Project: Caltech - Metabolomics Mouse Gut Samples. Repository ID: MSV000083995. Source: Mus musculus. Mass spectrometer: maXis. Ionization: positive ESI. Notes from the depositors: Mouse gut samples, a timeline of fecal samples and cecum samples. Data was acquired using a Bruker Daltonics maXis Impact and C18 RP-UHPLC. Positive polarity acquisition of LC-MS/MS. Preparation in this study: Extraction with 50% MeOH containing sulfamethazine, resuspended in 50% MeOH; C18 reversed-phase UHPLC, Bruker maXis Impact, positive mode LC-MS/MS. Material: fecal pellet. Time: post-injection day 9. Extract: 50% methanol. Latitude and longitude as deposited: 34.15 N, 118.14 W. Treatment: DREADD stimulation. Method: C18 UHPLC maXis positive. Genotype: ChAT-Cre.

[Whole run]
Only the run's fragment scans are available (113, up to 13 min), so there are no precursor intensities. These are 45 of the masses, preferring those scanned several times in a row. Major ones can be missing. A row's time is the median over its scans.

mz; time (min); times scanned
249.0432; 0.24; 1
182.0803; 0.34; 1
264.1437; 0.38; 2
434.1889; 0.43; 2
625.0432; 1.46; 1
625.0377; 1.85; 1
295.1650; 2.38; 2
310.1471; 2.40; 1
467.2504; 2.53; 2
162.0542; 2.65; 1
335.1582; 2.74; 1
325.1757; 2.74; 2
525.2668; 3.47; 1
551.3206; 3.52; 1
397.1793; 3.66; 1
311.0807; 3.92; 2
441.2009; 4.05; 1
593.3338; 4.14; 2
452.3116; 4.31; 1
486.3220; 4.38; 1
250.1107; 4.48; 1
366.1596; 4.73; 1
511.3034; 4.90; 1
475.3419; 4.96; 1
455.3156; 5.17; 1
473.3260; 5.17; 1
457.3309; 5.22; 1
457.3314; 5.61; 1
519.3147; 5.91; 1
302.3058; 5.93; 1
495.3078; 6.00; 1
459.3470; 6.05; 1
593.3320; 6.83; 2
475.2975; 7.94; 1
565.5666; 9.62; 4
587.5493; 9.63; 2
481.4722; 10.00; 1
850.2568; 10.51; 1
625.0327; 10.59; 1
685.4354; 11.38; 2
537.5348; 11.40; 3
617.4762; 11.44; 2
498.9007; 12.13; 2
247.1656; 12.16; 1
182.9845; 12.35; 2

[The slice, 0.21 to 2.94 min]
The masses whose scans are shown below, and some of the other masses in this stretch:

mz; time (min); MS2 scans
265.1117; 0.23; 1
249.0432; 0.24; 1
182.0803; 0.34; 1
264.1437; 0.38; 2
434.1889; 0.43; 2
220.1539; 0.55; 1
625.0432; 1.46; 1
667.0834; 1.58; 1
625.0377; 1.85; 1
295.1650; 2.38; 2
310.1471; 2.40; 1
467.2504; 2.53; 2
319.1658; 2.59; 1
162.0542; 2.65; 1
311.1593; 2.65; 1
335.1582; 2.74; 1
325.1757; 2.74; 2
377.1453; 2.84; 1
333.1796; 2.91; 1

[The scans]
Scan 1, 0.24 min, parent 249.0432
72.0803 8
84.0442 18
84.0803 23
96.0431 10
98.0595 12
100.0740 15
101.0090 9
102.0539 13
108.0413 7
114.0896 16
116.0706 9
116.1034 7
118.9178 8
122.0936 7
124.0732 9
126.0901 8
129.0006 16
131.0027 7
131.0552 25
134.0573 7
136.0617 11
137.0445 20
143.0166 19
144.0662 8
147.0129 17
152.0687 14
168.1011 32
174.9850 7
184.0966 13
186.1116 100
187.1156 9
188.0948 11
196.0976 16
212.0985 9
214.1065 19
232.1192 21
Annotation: Small ions: 84.0442 C4H6NO+.

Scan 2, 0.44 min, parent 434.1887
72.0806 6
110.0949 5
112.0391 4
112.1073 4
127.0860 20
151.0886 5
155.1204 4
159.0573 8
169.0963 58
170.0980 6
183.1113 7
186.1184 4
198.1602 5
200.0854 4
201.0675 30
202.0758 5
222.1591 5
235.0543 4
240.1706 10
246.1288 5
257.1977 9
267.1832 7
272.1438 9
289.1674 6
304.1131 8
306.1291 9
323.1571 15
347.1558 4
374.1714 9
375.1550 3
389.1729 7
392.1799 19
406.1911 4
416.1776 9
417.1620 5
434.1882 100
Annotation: Likely formula C17H31N5O4S2 ([M+H]+, ion C17H32N5O4S2+). This scan alone may not settle the call. Estimated probability 0.81.
Annotated peaks: m/z 434.1882 C17H32N5O4S2+ (precursor); m/z 417.1620 C17H29N4O4S2+; m/z 416.1776 C17H30N5O3S2+; m/z 406.1911 C16H32N5O3S2+; m/z 347.1558 C14H27N4O2S2+; m/z 306.1291 C12H24N3O2S2+; m/z 304.1131 C12H22N3O2S2+; m/z 289.1674 C12H25N4O2S+; m/z 267.1832 C10H27N4O2S+; m/z 246.1288 C15H20NS+; m/z 222.1591 C12H20N3O+; m/z 183.1113 C9H15N2O2+; m/z 169.0963 C8H13N2O2+; m/z 159.0573 C6H11N2OS+; m/z 151.0886 C5H15N2OS+; m/z 127.0860 C6H11N2O+; m/z 112.0391 C5H6NO2+; m/z 110.0949 C7H12N+; m/z 72.0806 C4H10N+

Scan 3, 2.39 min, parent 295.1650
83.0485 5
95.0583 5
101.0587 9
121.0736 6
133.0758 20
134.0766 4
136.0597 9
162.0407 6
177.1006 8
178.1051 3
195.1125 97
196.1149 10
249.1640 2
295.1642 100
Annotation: Ion formula probably C15H23N2O4+. Estimated probability 0.61.
Annotated peaks: m/z 295.1642 C15H23N2O4+ (precursor); m/z 195.1125 C10H15N2O2+; m/z 177.1006 C10H13N2O+; m/z 136.0597 C4H10NO4+; m/z 133.0758 C8H9N2+; m/z 101.0587 C5H9O2+; m/z 83.0485 C5H7O+

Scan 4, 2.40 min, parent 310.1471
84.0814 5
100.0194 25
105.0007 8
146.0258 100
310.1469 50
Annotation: Likely formula C16H23NO3S ([M+H]+, ion C16H24NO3S+). Estimated probability 0.92. Likely class: Carboxylic acids and derivatives. This scan alone may not settle the call.
Annotated peaks: m/z 310.1469 C16H24NO3S+ (precursor); m/z 146.0258 C5H8NO2S+; m/z 105.0007 C3H5O2S+; m/z 84.0814 C5H10N+
Possible structures for C16H23NO3S [M+H]+ (probability): 15% CCC(C)(C)c1ccc(OCC2NC(C(=O)O)CS2)cc1; 4% Cc1ccc(C(C)(C)C)c(OCC2NC(C(=O)O)CS2)c1; 81% other

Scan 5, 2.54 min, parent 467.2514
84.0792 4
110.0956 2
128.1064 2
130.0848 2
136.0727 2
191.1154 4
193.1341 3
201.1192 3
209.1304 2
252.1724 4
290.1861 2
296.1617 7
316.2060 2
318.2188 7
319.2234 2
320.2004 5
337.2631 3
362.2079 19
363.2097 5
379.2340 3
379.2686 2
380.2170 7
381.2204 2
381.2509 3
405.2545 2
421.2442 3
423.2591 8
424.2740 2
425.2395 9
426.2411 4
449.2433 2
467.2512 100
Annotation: Precursor loses C2H2O to 425.2395, CO2 to 423.2591, CH2O2 to 421.2442, C3H2O3 to 381.2509. Small ions: 110.0956 C7H12N+, 84.0792 C5H10N+. Ranked ion formulas (unconfirmed): C25H36N2NaO5+ 0.16.

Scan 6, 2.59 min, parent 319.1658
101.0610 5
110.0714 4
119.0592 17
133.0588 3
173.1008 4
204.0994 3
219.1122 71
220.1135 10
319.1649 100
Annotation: Ranked ion formulas (unconfirmed): C17H23N2O4+ 0.54. The first would be C17H22N2O4 as [M+H]+. If C17H23N2O4+: assigned ions: 219.1122 C12H15N2O2+, 204.0994 C12H14NO2+, 133.0588 C4H9N2O3+, 119.0592 C7H7N2+.

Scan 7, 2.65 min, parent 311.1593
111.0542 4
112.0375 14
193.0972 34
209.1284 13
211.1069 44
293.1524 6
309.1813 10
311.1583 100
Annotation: Ion formula probably C15H23N2O5+. Estimated probability 0.59.
Annotated peaks: m/z 311.1583 C15H23N2O5+ (precursor); m/z 211.1069 C10H15N2O3+; m/z 209.1284 C11H17N2O2+; m/z 193.0972 C10H13N2O2+; m/z 112.0375 C5H6NO2+; m/z 111.0542 C5H7N2O+

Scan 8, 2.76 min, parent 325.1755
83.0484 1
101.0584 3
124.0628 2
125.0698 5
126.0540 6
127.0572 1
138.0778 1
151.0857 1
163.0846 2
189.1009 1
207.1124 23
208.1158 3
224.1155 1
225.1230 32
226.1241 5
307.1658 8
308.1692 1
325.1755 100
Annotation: Likely formula C16H24N2O5 ([M+H]+, ion C16H25N2O5+). This scan alone may not settle the call. Estimated probability 0.73.
Annotated peaks: m/z 325.1755 C16H25N2O5+ (precursor); m/z 225.1230 C11H17N2O3+; m/z 207.1124 C11H15N2O2+; m/z 163.0846 C9H11N2O+; m/z 126.0540 C6H8NO2+; m/z 125.0698 C6H9N2O+; m/z 101.0584 C5H9O2+; m/z 83.0484 C5H7O+
Possible structures for C16H24N2O5 [M+H]+ (probability): 9% Z-DAP(BOC)-OL, CC(C)(C)OC(=O)NCC(CO)NC(=O)OCc1ccccc1; 6% CC(C)(C)OC(=O)NC(CO)CNC(=O)OCc1ccccc1; 85% other

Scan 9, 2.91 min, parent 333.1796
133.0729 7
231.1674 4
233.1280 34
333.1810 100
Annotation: Likely formula C18H24N2O4 ([M+H]+, ion C18H25N2O4+). This scan alone may not settle the call. Estimated probability 0.71.
Annotated peaks: m/z 333.1810 C18H25N2O4+ (precursor); m/z 233.1280 C13H17N2O2+

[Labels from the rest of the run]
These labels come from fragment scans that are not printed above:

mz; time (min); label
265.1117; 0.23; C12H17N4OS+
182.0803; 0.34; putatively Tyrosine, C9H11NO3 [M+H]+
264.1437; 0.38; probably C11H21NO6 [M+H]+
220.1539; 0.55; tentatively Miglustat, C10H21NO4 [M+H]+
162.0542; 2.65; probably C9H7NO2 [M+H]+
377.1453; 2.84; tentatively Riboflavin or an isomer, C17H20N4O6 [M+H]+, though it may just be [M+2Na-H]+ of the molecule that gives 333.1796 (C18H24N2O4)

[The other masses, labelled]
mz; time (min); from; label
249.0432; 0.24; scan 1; unknown
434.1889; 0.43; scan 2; probably C17H31N5O4S2 [M+H]+
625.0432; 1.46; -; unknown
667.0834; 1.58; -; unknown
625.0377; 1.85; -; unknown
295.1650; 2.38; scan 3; tentatively C15H23N2O4+
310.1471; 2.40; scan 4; probably C16H23NO3S [M+H]+
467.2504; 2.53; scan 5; unknown
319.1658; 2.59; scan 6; unknown
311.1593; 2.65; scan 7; tentatively C15H23N2O5+
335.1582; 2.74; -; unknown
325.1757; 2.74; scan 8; probably C16H24N2O5 [M+H]+
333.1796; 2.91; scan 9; probably C18H24N2O4 [M+H]+